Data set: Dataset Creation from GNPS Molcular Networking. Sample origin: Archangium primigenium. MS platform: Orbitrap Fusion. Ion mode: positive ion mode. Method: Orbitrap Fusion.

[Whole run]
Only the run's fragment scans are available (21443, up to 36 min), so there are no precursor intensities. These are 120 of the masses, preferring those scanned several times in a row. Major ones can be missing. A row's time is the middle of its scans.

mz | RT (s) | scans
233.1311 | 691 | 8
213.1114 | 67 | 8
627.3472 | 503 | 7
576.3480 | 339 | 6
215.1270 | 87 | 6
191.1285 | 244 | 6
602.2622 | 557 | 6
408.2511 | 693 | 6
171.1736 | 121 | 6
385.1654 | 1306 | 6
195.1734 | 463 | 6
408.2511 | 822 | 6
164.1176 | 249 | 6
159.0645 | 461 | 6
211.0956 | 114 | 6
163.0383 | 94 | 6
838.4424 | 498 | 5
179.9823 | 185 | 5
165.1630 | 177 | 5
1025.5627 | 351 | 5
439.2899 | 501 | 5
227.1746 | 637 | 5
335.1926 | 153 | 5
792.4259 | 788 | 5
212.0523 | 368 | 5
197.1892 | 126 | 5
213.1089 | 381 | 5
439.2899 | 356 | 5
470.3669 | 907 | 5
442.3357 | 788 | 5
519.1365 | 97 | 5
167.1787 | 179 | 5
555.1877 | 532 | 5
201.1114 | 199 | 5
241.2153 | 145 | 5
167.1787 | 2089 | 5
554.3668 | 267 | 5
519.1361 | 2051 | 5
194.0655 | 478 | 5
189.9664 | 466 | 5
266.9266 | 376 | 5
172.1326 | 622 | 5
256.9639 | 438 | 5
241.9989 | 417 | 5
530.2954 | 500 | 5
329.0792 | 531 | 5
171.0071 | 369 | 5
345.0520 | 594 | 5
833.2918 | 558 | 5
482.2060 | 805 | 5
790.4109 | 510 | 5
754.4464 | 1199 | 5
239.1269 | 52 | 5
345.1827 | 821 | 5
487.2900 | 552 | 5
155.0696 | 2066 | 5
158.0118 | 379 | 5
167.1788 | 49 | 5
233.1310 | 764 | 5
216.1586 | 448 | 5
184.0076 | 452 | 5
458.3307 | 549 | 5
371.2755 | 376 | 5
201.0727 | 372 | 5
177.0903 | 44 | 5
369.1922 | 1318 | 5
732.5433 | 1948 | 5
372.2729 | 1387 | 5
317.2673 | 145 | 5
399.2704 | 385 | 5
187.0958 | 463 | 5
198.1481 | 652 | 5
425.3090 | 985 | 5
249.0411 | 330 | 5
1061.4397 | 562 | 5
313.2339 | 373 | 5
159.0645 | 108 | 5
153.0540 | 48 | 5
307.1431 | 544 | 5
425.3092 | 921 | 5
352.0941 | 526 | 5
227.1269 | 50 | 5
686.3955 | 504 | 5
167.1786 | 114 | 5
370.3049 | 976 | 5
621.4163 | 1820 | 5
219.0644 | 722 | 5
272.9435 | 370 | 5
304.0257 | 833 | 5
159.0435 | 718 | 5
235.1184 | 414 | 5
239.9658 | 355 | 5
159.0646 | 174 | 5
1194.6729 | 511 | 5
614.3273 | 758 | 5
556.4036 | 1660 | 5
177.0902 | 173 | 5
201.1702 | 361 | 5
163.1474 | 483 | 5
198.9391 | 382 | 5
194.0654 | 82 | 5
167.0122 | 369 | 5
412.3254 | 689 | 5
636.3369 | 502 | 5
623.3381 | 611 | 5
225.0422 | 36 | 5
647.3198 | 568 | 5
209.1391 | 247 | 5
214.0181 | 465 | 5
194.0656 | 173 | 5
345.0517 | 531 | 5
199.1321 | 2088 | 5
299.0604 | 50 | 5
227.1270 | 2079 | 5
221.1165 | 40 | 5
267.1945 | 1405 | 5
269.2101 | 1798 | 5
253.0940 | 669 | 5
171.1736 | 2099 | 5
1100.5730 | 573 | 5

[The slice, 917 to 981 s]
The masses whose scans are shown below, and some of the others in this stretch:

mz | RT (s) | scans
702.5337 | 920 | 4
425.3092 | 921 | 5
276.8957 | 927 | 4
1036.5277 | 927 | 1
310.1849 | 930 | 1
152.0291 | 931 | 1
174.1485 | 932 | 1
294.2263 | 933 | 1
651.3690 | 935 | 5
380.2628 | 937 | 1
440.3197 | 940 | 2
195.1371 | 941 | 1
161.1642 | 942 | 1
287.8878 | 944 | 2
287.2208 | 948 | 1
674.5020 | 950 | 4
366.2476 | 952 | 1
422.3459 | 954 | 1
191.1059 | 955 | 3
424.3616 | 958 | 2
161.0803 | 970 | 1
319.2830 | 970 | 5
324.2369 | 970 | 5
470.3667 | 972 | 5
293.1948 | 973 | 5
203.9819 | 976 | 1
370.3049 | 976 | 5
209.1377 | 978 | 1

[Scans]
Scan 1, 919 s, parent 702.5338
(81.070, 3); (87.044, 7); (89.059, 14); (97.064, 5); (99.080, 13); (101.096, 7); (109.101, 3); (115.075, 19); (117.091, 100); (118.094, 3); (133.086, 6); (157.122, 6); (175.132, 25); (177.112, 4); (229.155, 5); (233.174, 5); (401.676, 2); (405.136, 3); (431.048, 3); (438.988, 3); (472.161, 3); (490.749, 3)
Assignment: Likely formula C35H72O12 ([M+NH4]+, ion C35H76NO12+). (p = 0.81).
Fragment ions:
m/z 233.174 C12H25O4+
m/z 175.132 C9H19O3+
m/z 157.122 C9H17O2+
m/z 133.086 C6H13O3+
m/z 117.091 C6H13O2+
m/z 115.075 C6H11O2+
m/z 101.096 C6H13O+
m/z 99.080 C6H11O+
m/z 97.064 C6H9O+
m/z 89.059 C4H9O2+
m/z 87.044 C4H7O2+

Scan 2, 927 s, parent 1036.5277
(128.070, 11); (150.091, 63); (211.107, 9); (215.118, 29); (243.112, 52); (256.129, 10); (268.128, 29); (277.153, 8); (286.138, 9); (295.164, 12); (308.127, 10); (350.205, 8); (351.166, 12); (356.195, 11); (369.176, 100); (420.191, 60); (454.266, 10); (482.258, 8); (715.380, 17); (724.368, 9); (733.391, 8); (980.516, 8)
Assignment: Low-mass fragments fit 150.091 C9H12NO+, 128.070 C6H10NO2+. Formula: undetermined. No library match.

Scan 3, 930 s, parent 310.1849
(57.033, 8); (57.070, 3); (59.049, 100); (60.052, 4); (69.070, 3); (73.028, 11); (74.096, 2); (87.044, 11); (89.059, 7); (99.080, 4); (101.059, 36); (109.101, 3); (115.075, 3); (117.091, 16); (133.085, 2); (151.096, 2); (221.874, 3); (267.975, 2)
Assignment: Likely formula C13H24O7 ([M+NH4]+, ion C13H28NO7+). (p = 0.96).
Fragment ions:
m/z 117.091 C6H13O2+
m/z 101.059 C5H9O2+
m/z 99.080 C6H11O+
m/z 89.059 C4H9O2+
m/z 87.044 C4H7O2+
m/z 73.028 C3H5O2+
m/z 59.049 C3H7O+
m/z 57.033 C3H5O+

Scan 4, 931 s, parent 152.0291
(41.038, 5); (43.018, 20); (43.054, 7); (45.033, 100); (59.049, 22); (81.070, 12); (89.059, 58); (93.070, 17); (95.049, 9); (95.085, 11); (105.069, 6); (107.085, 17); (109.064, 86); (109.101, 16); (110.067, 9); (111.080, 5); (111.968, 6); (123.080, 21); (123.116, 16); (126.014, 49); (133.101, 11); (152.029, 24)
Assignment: Formula: undetermined. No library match.

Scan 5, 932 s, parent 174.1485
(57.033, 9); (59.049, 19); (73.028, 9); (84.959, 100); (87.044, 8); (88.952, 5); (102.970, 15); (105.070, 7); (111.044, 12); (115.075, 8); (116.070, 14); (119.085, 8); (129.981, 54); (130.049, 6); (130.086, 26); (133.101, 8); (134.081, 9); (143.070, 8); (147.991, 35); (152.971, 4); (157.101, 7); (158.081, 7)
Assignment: Ion formula probably C9H20NO2+. Some main peaks are unassigned, so the spectrum may be mixed.

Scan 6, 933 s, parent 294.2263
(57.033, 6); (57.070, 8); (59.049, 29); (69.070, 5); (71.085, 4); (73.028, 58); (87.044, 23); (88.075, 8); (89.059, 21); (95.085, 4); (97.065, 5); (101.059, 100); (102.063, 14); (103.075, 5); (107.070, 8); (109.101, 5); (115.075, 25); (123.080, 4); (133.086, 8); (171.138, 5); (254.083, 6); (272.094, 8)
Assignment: Likely formula C14H28O5 ([M+NH4]+, ion C14H32NO5+). (p = 0.96).
Fragment ions:
m/z 133.086 C6H13O3+
m/z 115.075 C6H11O2+
m/z 109.101 C8H13+
m/z 107.070 C4H11O3+
m/z 103.075 C5H11O2+
m/z 101.059 C5H9O2+
m/z 97.065 C6H9O+
m/z 95.085 C7H11+
m/z 89.059 C4H9O2+
m/z 87.044 C4H7O2+
m/z 73.028 C3H5O2+
m/z 69.070 C5H9+
m/z 59.049 C3H7O+
m/z 57.070 C4H9+
m/z 57.033 C3H5O+

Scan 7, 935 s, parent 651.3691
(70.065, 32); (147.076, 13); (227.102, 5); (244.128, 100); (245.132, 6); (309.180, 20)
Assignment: Ion formula probably C31H51N6O9+. (p = 0.77).
Fragment ions:
m/z 244.128 C10H18N3O4+
m/z 227.102 C10H15N2O4+
m/z 147.076 C5H11N2O3+
m/z 70.065 C4H8N+

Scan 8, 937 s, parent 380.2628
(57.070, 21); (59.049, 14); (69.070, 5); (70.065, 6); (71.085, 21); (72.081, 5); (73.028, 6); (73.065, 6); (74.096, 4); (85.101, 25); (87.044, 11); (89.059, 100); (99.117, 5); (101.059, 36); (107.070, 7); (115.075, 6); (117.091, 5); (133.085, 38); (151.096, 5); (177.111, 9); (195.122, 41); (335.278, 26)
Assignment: Formula candidates: C18H38NO7+, score 0.76. Assuming C18H38NO7+: assigned ions: 195.122 C8H19O5+, 177.111 C8H17O4+, 151.096 C6H15O4+, 133.085 C6H13O3+, 117.091 C6H13O2+, 115.075 C6H11O2+, 107.070 C4H11O3+, 101.059 C5H9O2+, 99.117 C7H15+, 89.059 C4H9O2+, 87.044 C4H7O2+, 85.101 C6H13+, 73.065 C4H9O+, 73.028 C3H5O2+, 71.085 C5H11+, 69.070 C5H9+, 59.049 C3H7O+, 57.070 C4H9+. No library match.

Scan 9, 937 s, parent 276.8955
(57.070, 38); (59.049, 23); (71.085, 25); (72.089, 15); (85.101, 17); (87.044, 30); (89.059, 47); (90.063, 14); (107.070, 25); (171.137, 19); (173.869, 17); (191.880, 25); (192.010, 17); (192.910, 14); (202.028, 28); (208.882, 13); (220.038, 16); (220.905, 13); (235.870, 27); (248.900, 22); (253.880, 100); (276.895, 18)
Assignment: Losses from the precursor: CO to 248.900. Low-mass fragments fit 71.085 C5H11+, 59.049 C3H7O+, 57.070 C4H9+. Formula: undetermined. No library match.

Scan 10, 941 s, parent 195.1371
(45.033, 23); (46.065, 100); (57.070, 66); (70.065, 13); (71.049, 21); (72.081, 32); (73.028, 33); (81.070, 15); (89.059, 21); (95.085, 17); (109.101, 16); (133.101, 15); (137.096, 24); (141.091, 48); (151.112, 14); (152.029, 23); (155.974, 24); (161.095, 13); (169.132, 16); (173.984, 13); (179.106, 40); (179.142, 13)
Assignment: Low-mass fragments fit 151.112 C10H15O+, 141.091 C8H13O2+, 137.096 C9H13O+, 133.101 C10H13+, 109.101 C8H13+, 95.085 C7H11+, 89.059 C4H9O2+, 81.070 C6H9+, 73.028 C3H5O2+, 72.081 C4H10N+, 71.049 C4H7O+, 57.070 C4H9+, 46.065 C2H8N+, 45.033 C2H5O+. Formula: undetermined. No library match.

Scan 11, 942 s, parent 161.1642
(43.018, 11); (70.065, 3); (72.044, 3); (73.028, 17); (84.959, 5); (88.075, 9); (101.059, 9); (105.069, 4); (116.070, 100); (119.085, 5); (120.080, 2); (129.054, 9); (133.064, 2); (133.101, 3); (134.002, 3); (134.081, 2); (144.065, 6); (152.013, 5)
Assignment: Low-mass fragments fit 88.075 C4H10NO+. Formula: undetermined. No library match.

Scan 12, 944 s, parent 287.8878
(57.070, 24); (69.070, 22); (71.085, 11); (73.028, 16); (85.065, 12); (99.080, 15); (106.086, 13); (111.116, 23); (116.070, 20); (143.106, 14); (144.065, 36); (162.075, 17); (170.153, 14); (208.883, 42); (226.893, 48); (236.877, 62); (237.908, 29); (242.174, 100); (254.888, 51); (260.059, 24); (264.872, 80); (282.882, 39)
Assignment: Low-mass fragments fit 85.065 C5H9O+, 73.028 C3H5O2+, 71.085 C5H11+, 69.070 C5H9+, 57.070 C4H9+. Formula: undetermined. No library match.

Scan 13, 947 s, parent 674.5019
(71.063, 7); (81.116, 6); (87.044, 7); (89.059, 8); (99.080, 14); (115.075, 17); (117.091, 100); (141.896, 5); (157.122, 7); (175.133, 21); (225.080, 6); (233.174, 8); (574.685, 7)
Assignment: Likely PPG (11), CC(O)COC(C)COC(C)COC(C)COC(C)COC(C)COC(C)COC(C)COC(C)COC(C)COC(C)CO or a close isomer (C33H68O12, [M+NH4]+). (p = 0.78).
Fragment ions:
m/z 233.174 C12H25O4+
m/z 175.133 C9H19O3+
m/z 157.122 C9H17O2+
m/z 117.091 C6H13O2+
m/z 115.075 C6H11O2+
m/z 99.080 C6H11O+
m/z 89.059 C4H9O2+
m/z 87.044 C4H7O2+
Ranked candidates for C33H68O12 [M+NH4]+:
PPG (11), CC(O)COC(C)COC(C)COC(C)COC(C)COC(C)COC(C)COC(C)COC(C)COC(C)COC(C)CO, p=34%
something else, p=66%

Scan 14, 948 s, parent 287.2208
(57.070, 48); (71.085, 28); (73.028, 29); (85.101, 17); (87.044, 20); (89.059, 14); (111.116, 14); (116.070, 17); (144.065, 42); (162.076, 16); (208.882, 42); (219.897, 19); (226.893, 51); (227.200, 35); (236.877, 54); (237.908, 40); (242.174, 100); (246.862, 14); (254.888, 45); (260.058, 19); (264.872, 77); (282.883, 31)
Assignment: Ion formula probably C16H31O4+. Some main peaks are unassigned, so the spectrum may be mixed.

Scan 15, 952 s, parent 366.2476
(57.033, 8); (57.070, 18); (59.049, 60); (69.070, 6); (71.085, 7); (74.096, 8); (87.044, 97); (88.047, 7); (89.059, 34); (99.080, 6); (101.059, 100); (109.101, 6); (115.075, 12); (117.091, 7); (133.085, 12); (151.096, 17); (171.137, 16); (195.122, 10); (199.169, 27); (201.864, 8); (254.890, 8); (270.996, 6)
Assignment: Ion formula probably C17H36NO7+. (p = 0.83).
Fragment ions:
m/z 199.169 C12H23O2+
m/z 195.122 C8H19O5+
m/z 171.137 C10H19O2+
m/z 151.096 C6H15O4+
m/z 133.085 C6H13O3+
m/z 117.091 C6H13O2+
m/z 115.075 C6H11O2+
m/z 109.101 C8H13+
m/z 101.059 C5H9O2+
m/z 99.080 C6H11O+
m/z 89.059 C4H9O2+
m/z 87.044 C4H7O2+
m/z 71.085 C5H11+
m/z 69.070 C5H9+
m/z 59.049 C3H7O+
m/z 57.070 C4H9+
m/z 57.033 C3H5O+

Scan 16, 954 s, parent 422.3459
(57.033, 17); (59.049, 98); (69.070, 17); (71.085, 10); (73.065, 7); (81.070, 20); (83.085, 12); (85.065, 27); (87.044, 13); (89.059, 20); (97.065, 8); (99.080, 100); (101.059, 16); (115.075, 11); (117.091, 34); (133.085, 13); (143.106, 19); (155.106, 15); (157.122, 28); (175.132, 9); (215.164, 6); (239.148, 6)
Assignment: Likely formula C22H44O6 ([M+NH4]+, ion C22H48NO6+). (p = 0.87).
Fragment ions:
m/z 239.148 C10H23O6+
m/z 215.164 C12H23O3+
m/z 175.132 C9H19O3+
m/z 157.122 C9H17O2+
m/z 155.106 C9H15O2+
m/z 143.106 C8H15O2+
m/z 117.091 C6H13O2+
m/z 115.075 C6H11O2+
m/z 101.059 C5H9O2+
m/z 99.080 C6H11O+
m/z 97.065 C6H9O+
m/z 87.044 C4H7O2+
m/z 85.065 C5H9O+
m/z 83.085 C6H11+
m/z 81.070 C6H9+
m/z 73.065 C4H9O+
m/z 71.085 C5H11+
m/z 69.070 C5H9+
m/z 59.049 C3H7O+
m/z 57.033 C3H5O+

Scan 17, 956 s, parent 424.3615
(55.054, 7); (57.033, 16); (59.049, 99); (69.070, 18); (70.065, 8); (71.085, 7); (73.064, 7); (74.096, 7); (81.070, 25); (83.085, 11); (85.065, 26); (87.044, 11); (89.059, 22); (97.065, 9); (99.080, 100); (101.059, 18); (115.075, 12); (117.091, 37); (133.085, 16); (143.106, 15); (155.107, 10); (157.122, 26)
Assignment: Likely formula C22H46O6 ([M+NH4]+, ion C22H50NO6+). (p = 0.89).
Fragment ions:
m/z 157.122 C9H17O2+
m/z 155.107 C9H15O2+
m/z 143.106 C8H15O2+
m/z 117.091 C6H13O2+
m/z 115.075 C6H11O2+
m/z 101.059 C5H9O2+
m/z 99.080 C6H11O+
m/z 97.065 C6H9O+
m/z 87.044 C4H7O2+
m/z 85.065 C5H9O+
m/z 83.085 C6H11+
m/z 81.070 C6H9+
m/z 73.064 C4H9O+
m/z 71.085 C5H11+
m/z 69.070 C5H9+
m/z 59.049 C3H7O+
m/z 57.033 C3H5O+
m/z 55.054 C4H7+

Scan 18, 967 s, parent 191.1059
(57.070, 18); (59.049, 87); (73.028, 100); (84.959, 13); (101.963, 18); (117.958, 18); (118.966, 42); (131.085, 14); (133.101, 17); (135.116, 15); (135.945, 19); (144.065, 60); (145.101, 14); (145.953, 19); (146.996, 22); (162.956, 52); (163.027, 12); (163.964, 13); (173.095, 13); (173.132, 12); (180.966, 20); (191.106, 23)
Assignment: The ion is C12H15O2+.

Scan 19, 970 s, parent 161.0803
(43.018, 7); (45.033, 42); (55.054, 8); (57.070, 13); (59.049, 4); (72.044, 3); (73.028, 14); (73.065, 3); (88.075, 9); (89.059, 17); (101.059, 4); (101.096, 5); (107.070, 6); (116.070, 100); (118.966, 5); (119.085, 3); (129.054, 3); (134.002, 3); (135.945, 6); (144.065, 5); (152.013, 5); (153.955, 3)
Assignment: Likely formula C7H12O4 ([M+H]+, ion C7H13O4+). Some main peaks are unassigned, so the spectrum may be mixed.

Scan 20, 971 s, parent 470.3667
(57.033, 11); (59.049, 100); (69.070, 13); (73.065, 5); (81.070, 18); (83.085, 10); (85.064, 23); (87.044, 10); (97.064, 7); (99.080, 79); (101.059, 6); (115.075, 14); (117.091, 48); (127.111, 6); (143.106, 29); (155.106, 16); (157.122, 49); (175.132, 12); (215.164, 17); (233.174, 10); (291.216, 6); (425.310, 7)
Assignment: Likely formula C23H48O8 ([M+NH4]+, ion C23H52NO8+). (p = 0.91).
Fragment ions:
m/z 425.310 C21H45O8+ (loss of C2H7N)
m/z 233.174 C12H25O4+
m/z 215.164 C12H23O3+
m/z 175.132 C9H19O3+
m/z 157.122 C9H17O2+
m/z 155.106 C9H15O2+
m/z 143.106 C8H15O2+
m/z 127.111 C8H15O+
m/z 117.091 C6H13O2+
m/z 115.075 C6H11O2+
m/z 101.059 C5H9O2+
m/z 99.080 C6H11O+
m/z 97.064 C6H9O+
m/z 87.044 C4H7O2+
m/z 85.064 C5H9O+
m/z 83.085 C6H11+
m/z 81.070 C6H9+
m/z 73.065 C4H9O+
m/z 69.070 C5H9+
m/z 59.049 C3H7O+
m/z 57.033 C3H5O+

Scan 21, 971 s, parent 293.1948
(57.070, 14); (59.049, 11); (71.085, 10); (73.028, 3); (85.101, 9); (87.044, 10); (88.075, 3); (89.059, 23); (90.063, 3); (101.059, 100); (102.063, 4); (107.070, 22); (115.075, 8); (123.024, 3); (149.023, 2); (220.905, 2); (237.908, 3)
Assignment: Likely formula C14H28O6 ([M+H]+, ion C14H29O6+). (p = 0.96).
Fragment ions:
m/z 115.075 C6H11O2+
m/z 107.070 C4H11O3+
m/z 101.059 C5H9O2+
m/z 89.059 C4H9O2+
m/z 87.044 C4H7O2+
m/z 85.101 C6H13+
m/z 71.085 C5H11+
m/z 59.049 C3H7O+
m/z 57.070 C4H9+

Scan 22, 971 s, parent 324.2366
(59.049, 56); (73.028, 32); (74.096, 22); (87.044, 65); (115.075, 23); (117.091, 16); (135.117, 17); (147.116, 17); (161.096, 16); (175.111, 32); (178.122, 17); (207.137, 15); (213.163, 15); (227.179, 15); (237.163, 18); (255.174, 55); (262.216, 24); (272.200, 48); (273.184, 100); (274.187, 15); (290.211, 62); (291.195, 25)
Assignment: The ion is C15H34NO6+. A better scan would help confirm this. (p = 0.96).
Fragment ions:
m/z 207.137 C13H19O2+
m/z 178.122 C11H16NO+
m/z 175.111 C12H15O+
m/z 161.096 C11H13O+
m/z 147.116 C11H15+
m/z 135.117 C10H15+
m/z 117.091 C6H13O2+
m/z 115.075 C6H11O2+
m/z 87.044 C4H7O2+
m/z 73.028 C3H5O2+
m/z 59.049 C3H7O+

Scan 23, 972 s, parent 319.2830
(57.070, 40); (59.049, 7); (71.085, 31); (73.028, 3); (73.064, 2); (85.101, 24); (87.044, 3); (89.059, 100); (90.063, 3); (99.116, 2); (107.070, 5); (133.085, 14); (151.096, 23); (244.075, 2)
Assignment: Putatively Triethylene Glycol Monododecyl Ether (C18H38O4, [M+H]+): CCCCCCCCCCCCOCCOCCOCCO Chain isomers are possible.
Fragment ions:
m/z 151.096 C6H15O4+
m/z 107.070 C4H11O3+
m/z 99.116 C7H15+
m/z 85.101 C6H13+
m/z 73.064 C4H9O+
m/z 71.085 C5H11+
m/z 57.070 C4H9+

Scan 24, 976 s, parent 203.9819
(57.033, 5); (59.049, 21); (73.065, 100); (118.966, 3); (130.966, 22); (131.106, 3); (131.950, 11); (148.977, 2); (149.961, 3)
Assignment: Formula: undetermined. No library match.

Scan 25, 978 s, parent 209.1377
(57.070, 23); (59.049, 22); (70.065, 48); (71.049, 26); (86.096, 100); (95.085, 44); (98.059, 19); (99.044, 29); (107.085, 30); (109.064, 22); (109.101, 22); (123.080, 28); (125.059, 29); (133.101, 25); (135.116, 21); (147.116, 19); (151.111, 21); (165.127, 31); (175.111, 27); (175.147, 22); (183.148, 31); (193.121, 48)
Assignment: Low-mass fragments fit 98.059 C5H8NO+, 86.096 C5H12N+, 70.065 C4H8N+, 59.049 C3H7O+, 57.070 C4H9+. Formula: undetermined. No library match.

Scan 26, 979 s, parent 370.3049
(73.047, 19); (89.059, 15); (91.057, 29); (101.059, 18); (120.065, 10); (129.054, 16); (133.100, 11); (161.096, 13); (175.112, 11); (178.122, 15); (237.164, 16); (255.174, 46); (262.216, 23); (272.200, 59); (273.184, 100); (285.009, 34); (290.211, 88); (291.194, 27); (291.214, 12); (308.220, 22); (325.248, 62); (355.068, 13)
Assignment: Losses from the precursor: C2H7N to 325.248. Low-mass fragments fit 133.100 C10H13+, 129.054 C6H9O3+, 120.065 C4H10NO3+, 101.059 C5H9O2+, 89.059 C4H9O2+. Formula: undetermined. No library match.

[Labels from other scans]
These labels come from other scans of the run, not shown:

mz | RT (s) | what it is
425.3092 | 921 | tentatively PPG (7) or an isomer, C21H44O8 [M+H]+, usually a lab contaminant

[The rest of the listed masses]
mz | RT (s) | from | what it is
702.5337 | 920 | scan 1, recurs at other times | probably C35H72O12 [M+NH4]+ (perhaps background, or a peak's tail)
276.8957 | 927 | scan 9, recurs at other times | no label (perhaps background, or a peak's tail)
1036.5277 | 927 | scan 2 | no label
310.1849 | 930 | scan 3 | probably C13H24O7 [M+NH4]+
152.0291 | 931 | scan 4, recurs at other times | no label (perhaps background, or a peak's tail)
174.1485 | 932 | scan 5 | tentatively C9H20NO2+ (the spectrum may be mixed)
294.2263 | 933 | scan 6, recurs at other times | probably C14H28O5 [M+NH4]+ (perhaps background, or a peak's tail)
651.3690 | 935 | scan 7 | tentatively C31H51N6O9+
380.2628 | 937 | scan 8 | no label
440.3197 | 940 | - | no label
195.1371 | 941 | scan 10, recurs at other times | no label (perhaps background, or a peak's tail)
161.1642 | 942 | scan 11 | no label
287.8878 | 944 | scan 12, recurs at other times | no label (perhaps background, or a peak's tail)
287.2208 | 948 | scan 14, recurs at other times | tentatively C16H31O4+ (the spectrum may be mixed) (perhaps background, or a peak's tail)
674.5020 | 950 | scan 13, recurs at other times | likely PPG (11) or an isomer, C33H68O12 [M+NH4]+, usually a lab contaminant (perhaps background, or a peak's tail)
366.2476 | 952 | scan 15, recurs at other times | tentatively C17H36NO7+ (perhaps background, or a peak's tail)
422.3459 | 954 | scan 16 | probably C22H44O6 [M+NH4]+
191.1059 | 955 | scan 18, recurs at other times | probably C12H15O2+ (perhaps background, or a peak's tail)
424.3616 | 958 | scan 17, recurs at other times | probably C22H46O6 [M+NH4]+ (perhaps background, or a peak's tail)
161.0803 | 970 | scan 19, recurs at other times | probably C7H12O4 [M+H]+ (the spectrum may be mixed) (perhaps background, or a peak's tail)
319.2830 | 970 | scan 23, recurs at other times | putatively Triethylene Glycol Monododecyl Ether or an isomer, C18H38O4 [M+H]+, usually a lab contaminant (perhaps background, or a peak's tail)
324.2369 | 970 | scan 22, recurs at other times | probably C15H34NO6+ (perhaps background, or a peak's tail)
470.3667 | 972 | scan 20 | probably C23H48O8 [M+NH4]+
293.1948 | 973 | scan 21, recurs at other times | probably C14H28O6 [M+H]+ (perhaps background, or a peak's tail)
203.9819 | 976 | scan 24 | no label
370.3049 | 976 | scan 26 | no label
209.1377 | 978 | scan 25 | no label